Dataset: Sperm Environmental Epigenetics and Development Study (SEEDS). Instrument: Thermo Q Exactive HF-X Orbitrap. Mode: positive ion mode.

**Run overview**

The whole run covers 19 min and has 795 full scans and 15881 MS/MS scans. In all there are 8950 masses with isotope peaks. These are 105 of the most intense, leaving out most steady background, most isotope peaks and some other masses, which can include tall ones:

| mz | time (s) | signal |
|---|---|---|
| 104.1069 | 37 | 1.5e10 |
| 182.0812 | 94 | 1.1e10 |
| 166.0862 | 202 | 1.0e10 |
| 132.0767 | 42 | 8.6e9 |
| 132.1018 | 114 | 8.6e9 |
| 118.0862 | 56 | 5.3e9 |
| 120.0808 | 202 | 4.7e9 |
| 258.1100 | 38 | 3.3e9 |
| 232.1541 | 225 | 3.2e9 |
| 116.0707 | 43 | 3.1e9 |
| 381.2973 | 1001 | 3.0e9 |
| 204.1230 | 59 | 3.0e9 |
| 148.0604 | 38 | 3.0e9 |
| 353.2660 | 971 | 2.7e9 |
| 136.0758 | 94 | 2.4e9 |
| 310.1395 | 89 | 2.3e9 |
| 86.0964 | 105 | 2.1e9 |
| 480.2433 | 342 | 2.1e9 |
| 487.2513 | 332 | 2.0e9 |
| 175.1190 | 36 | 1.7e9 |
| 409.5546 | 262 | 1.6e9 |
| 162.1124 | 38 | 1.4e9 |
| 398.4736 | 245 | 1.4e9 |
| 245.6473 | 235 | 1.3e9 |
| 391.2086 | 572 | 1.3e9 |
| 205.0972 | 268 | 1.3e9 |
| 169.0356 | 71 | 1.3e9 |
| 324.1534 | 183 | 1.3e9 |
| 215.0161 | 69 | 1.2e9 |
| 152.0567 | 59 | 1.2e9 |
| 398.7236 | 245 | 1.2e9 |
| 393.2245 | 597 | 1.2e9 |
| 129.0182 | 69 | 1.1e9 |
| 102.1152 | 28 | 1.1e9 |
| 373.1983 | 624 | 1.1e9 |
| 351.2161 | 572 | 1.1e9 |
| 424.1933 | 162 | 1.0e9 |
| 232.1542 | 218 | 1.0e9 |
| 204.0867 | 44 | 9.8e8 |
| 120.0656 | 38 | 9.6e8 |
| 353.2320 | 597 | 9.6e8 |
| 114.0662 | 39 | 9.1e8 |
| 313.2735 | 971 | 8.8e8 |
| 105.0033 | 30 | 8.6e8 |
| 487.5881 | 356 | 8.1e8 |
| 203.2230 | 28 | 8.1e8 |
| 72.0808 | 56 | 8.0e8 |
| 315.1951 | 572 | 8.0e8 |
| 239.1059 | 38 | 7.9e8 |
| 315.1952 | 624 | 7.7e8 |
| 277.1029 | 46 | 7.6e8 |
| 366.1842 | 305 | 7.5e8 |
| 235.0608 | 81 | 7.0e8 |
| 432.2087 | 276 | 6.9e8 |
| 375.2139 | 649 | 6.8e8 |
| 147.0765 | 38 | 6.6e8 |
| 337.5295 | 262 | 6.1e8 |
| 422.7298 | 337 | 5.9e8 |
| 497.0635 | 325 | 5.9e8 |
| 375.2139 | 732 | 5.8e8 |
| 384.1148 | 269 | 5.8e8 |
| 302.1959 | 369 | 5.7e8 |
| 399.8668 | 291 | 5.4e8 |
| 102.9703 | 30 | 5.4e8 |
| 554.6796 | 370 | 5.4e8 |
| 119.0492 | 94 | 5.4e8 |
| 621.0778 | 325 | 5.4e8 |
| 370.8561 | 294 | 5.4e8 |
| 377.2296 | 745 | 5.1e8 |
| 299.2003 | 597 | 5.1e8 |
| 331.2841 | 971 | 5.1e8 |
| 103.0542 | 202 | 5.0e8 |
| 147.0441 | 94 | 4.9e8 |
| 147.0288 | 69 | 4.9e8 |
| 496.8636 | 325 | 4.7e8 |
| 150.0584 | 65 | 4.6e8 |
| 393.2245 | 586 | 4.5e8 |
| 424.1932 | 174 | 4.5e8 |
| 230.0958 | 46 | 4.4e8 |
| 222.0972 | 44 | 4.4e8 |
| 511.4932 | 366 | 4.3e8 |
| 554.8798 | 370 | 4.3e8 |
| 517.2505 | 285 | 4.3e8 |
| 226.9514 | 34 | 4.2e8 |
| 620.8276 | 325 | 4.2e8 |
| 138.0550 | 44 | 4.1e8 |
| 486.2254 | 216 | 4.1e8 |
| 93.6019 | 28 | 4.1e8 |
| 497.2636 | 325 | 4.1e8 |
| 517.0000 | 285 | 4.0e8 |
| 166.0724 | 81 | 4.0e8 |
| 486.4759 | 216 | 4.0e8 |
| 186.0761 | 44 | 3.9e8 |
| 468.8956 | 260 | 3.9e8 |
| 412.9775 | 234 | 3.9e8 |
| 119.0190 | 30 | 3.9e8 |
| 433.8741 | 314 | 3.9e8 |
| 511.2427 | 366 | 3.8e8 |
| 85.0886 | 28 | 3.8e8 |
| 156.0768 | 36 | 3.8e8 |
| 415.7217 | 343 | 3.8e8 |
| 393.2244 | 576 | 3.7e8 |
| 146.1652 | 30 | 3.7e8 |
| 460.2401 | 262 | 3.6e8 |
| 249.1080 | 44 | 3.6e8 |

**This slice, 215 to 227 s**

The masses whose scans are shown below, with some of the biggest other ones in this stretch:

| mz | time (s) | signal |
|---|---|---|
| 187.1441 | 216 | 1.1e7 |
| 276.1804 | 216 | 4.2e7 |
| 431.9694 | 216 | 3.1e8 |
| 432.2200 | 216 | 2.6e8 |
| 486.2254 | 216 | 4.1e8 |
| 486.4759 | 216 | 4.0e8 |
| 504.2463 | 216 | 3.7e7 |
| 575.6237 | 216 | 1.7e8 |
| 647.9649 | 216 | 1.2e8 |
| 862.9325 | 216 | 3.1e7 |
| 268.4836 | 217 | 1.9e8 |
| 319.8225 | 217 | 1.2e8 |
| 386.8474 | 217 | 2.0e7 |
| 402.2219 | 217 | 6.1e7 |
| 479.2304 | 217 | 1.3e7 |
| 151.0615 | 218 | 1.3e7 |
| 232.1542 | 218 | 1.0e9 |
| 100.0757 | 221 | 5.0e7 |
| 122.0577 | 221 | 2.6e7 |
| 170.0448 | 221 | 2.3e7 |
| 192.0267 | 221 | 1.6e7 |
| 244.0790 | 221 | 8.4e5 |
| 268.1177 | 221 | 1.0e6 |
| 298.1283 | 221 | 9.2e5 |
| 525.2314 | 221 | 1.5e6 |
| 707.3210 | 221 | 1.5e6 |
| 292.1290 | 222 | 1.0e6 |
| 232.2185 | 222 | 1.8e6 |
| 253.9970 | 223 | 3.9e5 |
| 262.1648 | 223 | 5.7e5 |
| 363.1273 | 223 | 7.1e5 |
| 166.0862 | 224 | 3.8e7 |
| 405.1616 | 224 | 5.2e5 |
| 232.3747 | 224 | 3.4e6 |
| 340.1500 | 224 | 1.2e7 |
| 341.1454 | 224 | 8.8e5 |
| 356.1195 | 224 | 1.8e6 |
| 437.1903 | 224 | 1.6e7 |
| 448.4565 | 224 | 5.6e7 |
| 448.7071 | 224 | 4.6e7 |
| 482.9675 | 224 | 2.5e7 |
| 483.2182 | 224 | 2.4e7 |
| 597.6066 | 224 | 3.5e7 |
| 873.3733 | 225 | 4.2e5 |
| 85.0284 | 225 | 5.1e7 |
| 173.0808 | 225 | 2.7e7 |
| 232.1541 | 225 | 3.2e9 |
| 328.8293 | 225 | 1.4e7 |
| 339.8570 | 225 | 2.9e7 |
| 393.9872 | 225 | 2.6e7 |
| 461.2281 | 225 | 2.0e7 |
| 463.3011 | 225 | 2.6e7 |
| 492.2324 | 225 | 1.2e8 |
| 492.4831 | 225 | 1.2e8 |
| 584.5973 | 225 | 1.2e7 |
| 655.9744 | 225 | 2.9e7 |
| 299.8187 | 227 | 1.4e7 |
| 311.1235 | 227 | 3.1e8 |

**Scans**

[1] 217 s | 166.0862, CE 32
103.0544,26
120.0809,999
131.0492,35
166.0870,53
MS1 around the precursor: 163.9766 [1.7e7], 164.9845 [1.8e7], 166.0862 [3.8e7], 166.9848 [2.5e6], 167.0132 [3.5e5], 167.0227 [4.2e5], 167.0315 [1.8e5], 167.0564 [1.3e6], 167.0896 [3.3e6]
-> [M+H]+, C9H11NO2, c1ccccc1CC(N)C(=O)O, Phenylalanine [level 2].
Annotated peaks: 166.0870 C9H12NO2+ (precursor); 131.0492 C9H7O+ (loss of H2O + NH3); 120.0809 C8H10N+ (loss of CH2O2); 103.0544 C8H7+ (loss of CH5NO2)

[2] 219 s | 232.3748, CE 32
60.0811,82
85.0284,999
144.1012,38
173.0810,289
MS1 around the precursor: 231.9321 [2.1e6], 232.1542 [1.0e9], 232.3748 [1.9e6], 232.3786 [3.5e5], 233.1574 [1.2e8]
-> No confident match or formula. The spectrum may be mixed.

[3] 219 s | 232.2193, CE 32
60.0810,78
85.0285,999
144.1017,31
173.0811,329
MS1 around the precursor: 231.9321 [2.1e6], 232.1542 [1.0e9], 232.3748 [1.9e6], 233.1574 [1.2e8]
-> No confident match or formula. The spectrum may be mixed.

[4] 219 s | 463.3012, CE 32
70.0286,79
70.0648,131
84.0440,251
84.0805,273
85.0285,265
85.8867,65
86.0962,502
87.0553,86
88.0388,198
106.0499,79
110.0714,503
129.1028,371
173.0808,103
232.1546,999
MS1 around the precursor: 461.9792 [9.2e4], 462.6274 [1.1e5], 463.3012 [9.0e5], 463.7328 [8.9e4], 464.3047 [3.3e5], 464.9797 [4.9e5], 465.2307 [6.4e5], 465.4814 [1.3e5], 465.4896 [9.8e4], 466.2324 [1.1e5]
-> Ion formula C22H43N2O8+; adduct and structure open. Another ion of the same compound would help confirm this.
Annotated peaks: 232.1546 C11H22NO4+; 173.0808 C8H13O4+; 129.1028 C6H13N2O+; 106.0499 C3H8NO3+; 88.0388 C3H6NO2+; 87.0553 C3H7N2O+; 86.0962 C5H12N+; 85.0285 C4H5O2+; 84.0805 C5H10N+; 84.0440 C4H6NO+; 70.0648 C4H8N+; 70.0286 C3H4NO+

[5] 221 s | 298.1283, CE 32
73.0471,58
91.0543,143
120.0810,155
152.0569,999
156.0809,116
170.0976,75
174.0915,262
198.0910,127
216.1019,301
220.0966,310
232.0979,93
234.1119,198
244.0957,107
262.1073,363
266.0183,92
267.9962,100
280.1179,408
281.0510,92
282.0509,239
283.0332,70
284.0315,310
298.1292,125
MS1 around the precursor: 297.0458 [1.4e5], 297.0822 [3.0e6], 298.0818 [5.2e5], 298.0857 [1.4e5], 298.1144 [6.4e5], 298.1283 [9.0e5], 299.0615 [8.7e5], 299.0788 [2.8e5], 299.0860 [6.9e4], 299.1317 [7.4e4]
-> Ion C14H20NO6+, likely [M+H]+ of C14H19NO6; structure open. Class: Carboxylic acids and derivatives. The spectrum may be mixed.
Annotated peaks: 298.1292 C14H20NO6+ (precursor); 280.1179 C14H18NO5+ (loss of H2O); 262.1073 C14H16NO4+ (loss of 2 H2O); 234.1119 C13H16NO3+ (loss of CH2O2 + H2O); 232.0979 C13H14NO3+; 220.0966 C12H14NO3+ (loss of C2H6O3); 216.1019 C13H14NO2+; 198.0910 C13H12NO+; 174.0915 C11H12NO+; 156.0809 C11H10N+; 120.0810 C8H10N+; 91.0543 C7H7+
Chance of each structure for C14H19NO6 [M+H]+: O=C(O)C(Cc1ccccc1)NCC(=O)C(O)C(O)CO (9%); O=CC(NC(Cc1ccccc1)C(=O)O)C(O)C(O)CO (in silico) (7%); something else (84%)

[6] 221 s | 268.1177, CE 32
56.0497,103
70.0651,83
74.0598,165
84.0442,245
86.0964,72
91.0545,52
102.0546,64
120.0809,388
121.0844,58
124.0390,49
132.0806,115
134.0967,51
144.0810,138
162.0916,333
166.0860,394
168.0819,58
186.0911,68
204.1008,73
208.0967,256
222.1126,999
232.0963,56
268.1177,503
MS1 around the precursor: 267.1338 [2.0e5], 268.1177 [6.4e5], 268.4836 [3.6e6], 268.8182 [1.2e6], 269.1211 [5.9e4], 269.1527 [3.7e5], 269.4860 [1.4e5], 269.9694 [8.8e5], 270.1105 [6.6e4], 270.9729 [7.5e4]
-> Ion C13H18NO5+, likely [M+H]+ of C13H17NO5; structure open. Class: Carboxylic acids and derivatives.
Annotated peaks: 268.1177 C13H18NO5+ (precursor); 232.0963 C13H14NO3+ (loss of 2 H2O); 222.1126 C12H16NO3+ (loss of CH2O2); 208.0967 C11H14NO3+ (loss of C2H4O2); 186.0911 C12H12NO+; 166.0860 C9H12NO2+; 162.0916 C10H12NO+; 144.0810 C10H10N+; 134.0967 C9H12N+; 132.0806 C9H10N+; 124.0390 C6H6NO2+; 120.0809 C8H10N+; 102.0546 C4H8NO2+; 91.0545 C7H7+; 86.0964 C5H12N+; 84.0442 C4H6NO+; 74.0598 C3H8NO+; 70.0651 C4H8N+; 56.0497 C3H6N+

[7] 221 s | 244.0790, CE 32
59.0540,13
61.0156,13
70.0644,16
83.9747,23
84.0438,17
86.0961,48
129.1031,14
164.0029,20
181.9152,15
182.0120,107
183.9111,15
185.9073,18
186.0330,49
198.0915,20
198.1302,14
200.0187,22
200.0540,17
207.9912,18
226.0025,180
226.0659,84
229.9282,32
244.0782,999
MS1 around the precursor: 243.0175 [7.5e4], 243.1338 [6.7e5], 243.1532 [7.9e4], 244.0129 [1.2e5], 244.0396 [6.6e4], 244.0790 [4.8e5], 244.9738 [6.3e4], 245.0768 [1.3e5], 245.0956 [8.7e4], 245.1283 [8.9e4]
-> Ion formula C8H15NNaO6+; adduct and structure open. A better scan would help confirm this.

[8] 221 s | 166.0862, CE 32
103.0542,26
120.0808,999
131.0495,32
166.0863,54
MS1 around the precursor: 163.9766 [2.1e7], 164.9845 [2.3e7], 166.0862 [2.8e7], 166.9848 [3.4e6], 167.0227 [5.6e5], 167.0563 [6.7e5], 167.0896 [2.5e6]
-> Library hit: Phenylalanine; C9H11NO2; [M+H]+; NC(Cc1ccccc1)C(=O)O.
Annotated peaks: 166.0863 C9H12NO2+ (precursor); 131.0495 C9H7O+ (loss of H2O + NH3); 120.0808 C8H10N+ (loss of CH2O2); 103.0542 C8H7+ (loss of CH5NO2)

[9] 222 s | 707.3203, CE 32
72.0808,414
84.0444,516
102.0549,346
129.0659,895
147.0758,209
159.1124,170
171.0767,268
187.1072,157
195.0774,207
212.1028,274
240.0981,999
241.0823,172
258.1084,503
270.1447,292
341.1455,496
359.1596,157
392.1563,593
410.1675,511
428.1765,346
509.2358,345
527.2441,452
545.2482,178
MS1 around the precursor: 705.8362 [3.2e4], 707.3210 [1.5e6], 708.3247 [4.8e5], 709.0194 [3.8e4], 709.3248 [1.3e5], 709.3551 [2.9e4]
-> Ion C27H47N8O14+, likely [M+H]+ of C27H46N8O14; structure open. Class: Polypeptides.
Annotated peaks: 359.1596 C19H23N2O5+; 270.1447 C12H20N3O4+; 258.1084 C10H16N3O5+; 241.0823 C10H13N2O5+; 240.0981 C10H14N3O4+; 212.1028 C9H14N3O3+; 195.0774 C9H11N2O3+; 187.1072 C8H15N2O3+; 171.0767 C7H11N2O3+; 159.1124 C7H15N2O2+; 147.0758 C5H11N2O3+; 129.0659 C5H9N2O2+; 102.0549 C4H8NO2+; 84.0444 C4H6NO+; 72.0808 C4H10N+

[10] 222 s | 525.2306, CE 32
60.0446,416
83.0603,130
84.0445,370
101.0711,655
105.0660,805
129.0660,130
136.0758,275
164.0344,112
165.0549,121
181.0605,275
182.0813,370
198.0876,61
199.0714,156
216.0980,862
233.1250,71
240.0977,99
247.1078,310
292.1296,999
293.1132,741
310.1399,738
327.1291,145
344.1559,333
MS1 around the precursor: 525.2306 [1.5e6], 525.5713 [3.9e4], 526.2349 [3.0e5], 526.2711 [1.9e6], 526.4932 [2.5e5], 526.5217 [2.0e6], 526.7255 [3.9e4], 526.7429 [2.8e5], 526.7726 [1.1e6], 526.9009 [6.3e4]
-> Ion C22H33N6O9+, likely [M+H]+ of C22H32N6O9; structure open.
Annotated peaks: 344.1559 C13H22N5O6+; 327.1291 C13H19N4O6+; 310.1399 C14H20N3O5+; 293.1132 C14H17N2O5+; 292.1296 C14H18N3O4+; 247.1078 C13H15N2O3+; 240.0977 C10H14N3O4+; 233.1250 C8H17N4O4+; 216.0980 C8H14N3O4+; 199.0714 C8H11N2O4+; 198.0876 C8H12N3O3+; 182.0813 C9H12NO3+; 181.0605 C8H9N2O3+; 165.0549 C9H9O3+; 164.0344 C8H6NO3+; 136.0758 C8H10NO+; 129.0660 C5H9N2O2+; 105.0660 C3H9N2O2+; 101.0711 C4H9N2O+; 84.0445 C4H6NO+; 83.0603 C4H7N2+; 60.0446 C2H6NO+
Chance of each structure for C22H32N6O9 [M+H]+: NC(=O)CCC(NC(=O)C(N)CO)C(=O)NC(CCC(N)=O)C(=O)NC(Cc1ccc(O)cc1)C(=O)O (in silico) (21%); something else (79%)

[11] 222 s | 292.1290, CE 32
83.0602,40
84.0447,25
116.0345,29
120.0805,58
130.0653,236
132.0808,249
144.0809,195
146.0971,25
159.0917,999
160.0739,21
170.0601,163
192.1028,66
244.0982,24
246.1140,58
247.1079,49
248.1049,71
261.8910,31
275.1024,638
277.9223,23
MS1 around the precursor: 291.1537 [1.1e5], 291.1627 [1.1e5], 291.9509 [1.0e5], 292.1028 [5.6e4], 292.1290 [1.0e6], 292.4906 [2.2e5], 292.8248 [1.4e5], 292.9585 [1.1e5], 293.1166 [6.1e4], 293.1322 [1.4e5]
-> Ion formula C14H18N3O4+; adduct and structure open. Class: Carboxylic acids and derivatives.
Annotated peaks: 275.1024 C14H15N2O4+ (loss of NH3); 247.1079 C13H15N2O3+ (loss of CH3NO); 192.1028 C11H14NO2+; 170.0601 C11H8NO+; 159.0917 C10H11N2+; 144.0809 C10H10N+; 132.0808 C9H10N+; 130.0653 C9H8N+; 120.0805 C8H10N+; 83.0602 C4H7N2+

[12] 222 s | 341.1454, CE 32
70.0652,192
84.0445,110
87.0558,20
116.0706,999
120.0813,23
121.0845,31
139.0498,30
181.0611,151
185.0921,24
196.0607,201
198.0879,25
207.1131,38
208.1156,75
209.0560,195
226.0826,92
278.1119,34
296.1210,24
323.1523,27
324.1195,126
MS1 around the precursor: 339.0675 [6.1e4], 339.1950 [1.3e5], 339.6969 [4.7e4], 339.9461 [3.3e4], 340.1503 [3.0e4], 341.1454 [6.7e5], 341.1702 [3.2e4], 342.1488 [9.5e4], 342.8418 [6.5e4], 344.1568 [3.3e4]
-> Ion formula C14H21N4O6+; adduct and structure open.
Annotated peaks: 324.1195 C14H18N3O6+ (loss of NH3); 226.0826 C9H12N3O4+; 209.0560 C9H9N2O4+; 196.0607 C9H10NO4+; 181.0611 C8H9N2O3+; 116.0706 C5H10NO2+; 84.0445 C4H6NO+; 70.0652 C4H8N+

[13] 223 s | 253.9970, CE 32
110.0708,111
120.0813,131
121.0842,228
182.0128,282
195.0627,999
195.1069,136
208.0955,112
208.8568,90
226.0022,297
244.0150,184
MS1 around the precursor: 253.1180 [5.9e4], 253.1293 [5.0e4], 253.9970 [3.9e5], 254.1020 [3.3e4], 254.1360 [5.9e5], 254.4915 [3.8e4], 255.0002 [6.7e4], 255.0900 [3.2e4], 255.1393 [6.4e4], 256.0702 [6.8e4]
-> No confident match or formula. The spectrum may be mixed.

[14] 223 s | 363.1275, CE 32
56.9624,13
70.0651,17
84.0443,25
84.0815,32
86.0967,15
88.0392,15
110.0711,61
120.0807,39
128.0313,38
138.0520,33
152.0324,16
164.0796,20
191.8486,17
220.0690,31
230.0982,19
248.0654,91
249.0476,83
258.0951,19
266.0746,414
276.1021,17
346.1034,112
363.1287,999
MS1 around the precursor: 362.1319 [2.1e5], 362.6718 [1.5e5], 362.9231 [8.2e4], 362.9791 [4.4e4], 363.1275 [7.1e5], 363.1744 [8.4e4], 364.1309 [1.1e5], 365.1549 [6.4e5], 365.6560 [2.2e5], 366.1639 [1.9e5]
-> Ion C14H20N4NaO6+, likely [M+Na]+ of C14H20N4O6; structure open. Class: Polypeptides.
Annotated peaks: 363.1287 C14H20N4NaO6+ (precursor); 266.0746 C9H13N3NaO5+ (loss of C5H7NO); 258.0951 C9H17NNaO6+; 249.0476 C9H10N2NaO5+; 248.0654 C11H13NaO5+•; 220.0690 C8H11N3NaO3+; 164.0796 C6H11N3NaO+; 128.0313 C3H7NNaO3+; 120.0807 C8H10N+; 110.0711 C5H8N3+; 84.0815 C5H10N+; 84.0443 C4H6NO+; 70.0651 C4H8N+
Chance of each structure for C14H20N4O6 [M+Na]+: NC(=O)CC(NC(=O)C1CCC(=O)N1)C(=O)N1CCCC1C(=O)O (in silico) (13%); something else (87%)

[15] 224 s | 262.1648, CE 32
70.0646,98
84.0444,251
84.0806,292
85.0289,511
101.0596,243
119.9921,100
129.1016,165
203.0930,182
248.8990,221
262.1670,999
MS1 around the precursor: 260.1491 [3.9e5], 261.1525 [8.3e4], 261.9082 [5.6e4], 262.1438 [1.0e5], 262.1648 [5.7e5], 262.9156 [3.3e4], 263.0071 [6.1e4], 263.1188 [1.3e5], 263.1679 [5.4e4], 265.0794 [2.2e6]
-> Ranked ion formulas (unconfirmed): C12H24NO5+, score 0.69. Assuming C12H24NO5+: assigned product ions: 119.9921 C2H2NO5+, 101.0596 C5H9O2+, 85.0289 C4H5O2+, 84.0806 C5H10N+, 84.0444 C4H6NO+, 70.0646 C4H8N+.

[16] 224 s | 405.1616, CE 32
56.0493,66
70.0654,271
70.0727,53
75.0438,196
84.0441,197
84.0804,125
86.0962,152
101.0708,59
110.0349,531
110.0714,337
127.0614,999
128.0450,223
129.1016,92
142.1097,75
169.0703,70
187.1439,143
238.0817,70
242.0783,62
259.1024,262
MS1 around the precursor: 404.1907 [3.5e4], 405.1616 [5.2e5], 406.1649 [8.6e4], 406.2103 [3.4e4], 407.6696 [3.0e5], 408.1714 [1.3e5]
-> Ranked ion formulas (unconfirmed): C15H25N4O9+, score 0.86. Top candidate: [M+H]+ of C15H24N4O9. Assuming C15H25N4O9+: assigned product ions: 259.1024 C8H19O9+, 238.0817 C10H12N3O4+, 187.1439 C9H19N2O2+, 169.0703 C5H13O6+, 129.1016 C6H13N2O+, 128.0450 C4H6N3O2+, 127.0614 C4H7N4O+, 110.0714 C5H8N3+, 110.0349 C4H4N3O+, 101.0708 C4H9N2O+, 86.0962 C5H12N+, 84.0804 C5H10N+, 84.0441 C4H6NO+, 75.0438 C3H7O2+, 70.0654 C4H8N+, 56.0493 C3H6N+.

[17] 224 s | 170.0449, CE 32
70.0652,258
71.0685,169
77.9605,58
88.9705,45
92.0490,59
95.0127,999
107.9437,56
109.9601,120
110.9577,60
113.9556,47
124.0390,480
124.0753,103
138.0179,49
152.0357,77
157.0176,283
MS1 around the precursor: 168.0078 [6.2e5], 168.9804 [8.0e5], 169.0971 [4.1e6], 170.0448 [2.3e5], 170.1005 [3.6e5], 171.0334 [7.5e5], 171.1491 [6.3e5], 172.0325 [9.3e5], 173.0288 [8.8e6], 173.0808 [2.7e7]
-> Tentatively N-(2-furoyl)glycine, O=C(O)CNC(=O)c1ccco1 (C7H7NO4, [M+H]+). The call may need more than this one scan. The spectrum may be mixed.
Annotated peaks: 138.0179 C6H4NO3+ (loss of CH4O); 124.0390 C6H6NO2+ (loss of CH2O2); 95.0127 C5H3O2+ (loss of C2H5NO2); 92.0490 C6H6N+ (loss of CH2O4); 70.0652 C4H8N+ (loss of C3O4)
Chance of each structure for C7H7NO4 [M+H]+: N-(2-furoyl)glycine, O=C(O)CNC(=O)c1ccco1 (69%); something else (31%)

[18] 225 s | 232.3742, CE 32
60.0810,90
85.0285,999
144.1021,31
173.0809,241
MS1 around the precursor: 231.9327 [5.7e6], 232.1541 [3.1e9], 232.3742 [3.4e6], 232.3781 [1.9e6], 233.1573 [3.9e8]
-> Unassigned. The spectrum may be mixed.

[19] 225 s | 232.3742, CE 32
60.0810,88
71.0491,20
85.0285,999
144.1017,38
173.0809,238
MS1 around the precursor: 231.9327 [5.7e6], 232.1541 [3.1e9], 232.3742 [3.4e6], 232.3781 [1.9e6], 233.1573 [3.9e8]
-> Unassigned. The spectrum may be mixed.

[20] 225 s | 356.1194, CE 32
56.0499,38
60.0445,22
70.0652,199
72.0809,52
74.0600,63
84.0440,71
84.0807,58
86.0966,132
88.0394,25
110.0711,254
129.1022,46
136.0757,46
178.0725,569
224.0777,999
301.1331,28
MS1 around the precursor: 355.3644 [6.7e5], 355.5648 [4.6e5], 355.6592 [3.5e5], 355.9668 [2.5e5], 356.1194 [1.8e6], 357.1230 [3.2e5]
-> Ion C13H18N5O7+, likely [M+H]+ of C13H17N5O7; structure open.
Annotated peaks: 224.0777 C8H10N5O3+; 178.0725 C7H8N5O+; 136.0757 C8H10NO+; 129.1022 C6H13N2O+; 110.0711 C5H8N3+; 86.0966 C5H12N+; 84.0807 C5H10N+; 84.0440 C4H6NO+; 74.0600 C3H8NO+; 72.0809 C4H10N+; 70.0652 C4H8N+
Chance of each structure for C13H17N5O7 [M+H]+: CC(Nc1nc(O)c2ncn(C3OC(CO)C(O)C3O)c2n1)C(=O)O (21%); CC(C(=O)O)C12N=CN(C3OC(CO)C(O)C3O)C1=NC(=N)NC2=O (4%); something else (75%)

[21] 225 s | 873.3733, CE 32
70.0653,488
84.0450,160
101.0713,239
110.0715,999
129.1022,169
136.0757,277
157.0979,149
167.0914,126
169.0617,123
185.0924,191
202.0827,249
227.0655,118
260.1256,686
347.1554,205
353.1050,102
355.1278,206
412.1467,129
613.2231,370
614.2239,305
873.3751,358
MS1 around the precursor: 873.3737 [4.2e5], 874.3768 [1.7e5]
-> Fragments with one fitting formula: 136.0757 C8H10NO+, 129.1022 C6H13N2O+, 110.0715 C5H8N3+, 101.0713 C4H9N2O+, 84.0450 C4H6NO+, 70.0653 C4H8N+. Commonly read as 136.0757 (tyrosine immonium), 110.0715 (histidine immonium), 84.0450 (glutamate or glutamine fragment), though other structures fit.

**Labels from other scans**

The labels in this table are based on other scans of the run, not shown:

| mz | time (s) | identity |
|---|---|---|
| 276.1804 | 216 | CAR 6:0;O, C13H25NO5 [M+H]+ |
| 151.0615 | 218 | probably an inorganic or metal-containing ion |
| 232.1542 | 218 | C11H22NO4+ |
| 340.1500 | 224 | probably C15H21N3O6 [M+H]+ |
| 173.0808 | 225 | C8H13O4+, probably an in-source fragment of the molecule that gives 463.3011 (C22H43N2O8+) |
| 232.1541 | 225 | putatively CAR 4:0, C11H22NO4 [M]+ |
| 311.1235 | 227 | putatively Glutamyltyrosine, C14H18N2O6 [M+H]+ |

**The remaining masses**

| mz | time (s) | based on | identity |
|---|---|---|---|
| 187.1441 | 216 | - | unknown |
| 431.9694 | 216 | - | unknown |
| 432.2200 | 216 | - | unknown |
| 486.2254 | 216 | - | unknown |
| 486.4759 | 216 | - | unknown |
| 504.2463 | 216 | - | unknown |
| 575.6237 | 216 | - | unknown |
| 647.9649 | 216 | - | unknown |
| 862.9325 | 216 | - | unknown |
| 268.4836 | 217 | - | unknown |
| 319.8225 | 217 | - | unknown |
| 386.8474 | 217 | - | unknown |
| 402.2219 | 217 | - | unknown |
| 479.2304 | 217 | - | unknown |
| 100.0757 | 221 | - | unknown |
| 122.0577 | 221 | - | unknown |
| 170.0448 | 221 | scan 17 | tentatively N-(2-furoyl)glycine, C7H7NO4 [M+H]+ (the spectrum may be mixed) |
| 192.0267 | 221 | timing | probably [M+Na]+ of the molecule that gives 170.0448 (tentatively N-(2-furoyl)glycine) |
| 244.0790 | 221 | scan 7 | probably C8H15NNaO6+ |
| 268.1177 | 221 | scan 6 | probably C13H17NO5 [M+H]+ |
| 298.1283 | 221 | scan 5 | probably C14H19NO6 [M+H]+ (the spectrum may be mixed) |
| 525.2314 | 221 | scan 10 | probably C22H32N6O9 [M+H]+ |
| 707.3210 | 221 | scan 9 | probably C27H46N8O14 [M+H]+ |
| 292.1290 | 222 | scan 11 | C14H18N3O4+ |
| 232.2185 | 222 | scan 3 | unknown |
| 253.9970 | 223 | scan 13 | unknown |
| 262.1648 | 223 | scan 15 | unknown |
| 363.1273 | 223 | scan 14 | probably C14H20N4O6 [M+Na]+ |
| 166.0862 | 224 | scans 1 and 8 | putatively Phenylalanine, C9H11NO2 [M+H]+ |
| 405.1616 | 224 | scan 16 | unknown |
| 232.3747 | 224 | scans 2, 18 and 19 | unknown |
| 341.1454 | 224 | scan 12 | C14H21N4O6+ |
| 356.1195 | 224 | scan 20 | probably C13H17N5O7 [M+H]+ |
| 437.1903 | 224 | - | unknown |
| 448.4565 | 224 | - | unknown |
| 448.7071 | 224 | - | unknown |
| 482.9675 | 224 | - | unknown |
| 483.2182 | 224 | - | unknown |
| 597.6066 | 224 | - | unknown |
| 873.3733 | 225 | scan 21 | unknown |
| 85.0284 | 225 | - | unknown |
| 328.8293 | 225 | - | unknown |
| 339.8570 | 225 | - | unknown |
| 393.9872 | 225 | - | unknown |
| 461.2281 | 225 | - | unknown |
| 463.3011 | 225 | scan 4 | probably C22H43N2O8+ |
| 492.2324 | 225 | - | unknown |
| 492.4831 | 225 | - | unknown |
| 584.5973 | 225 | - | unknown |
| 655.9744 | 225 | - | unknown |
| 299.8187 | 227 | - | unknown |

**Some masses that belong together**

- At 221 s, 2 masses probably come from one molecule, tentatively N-(2-furoyl)glycine (C7H7NO4): 170.0448 [M+H]+ and 192.0267 [M+Na]+.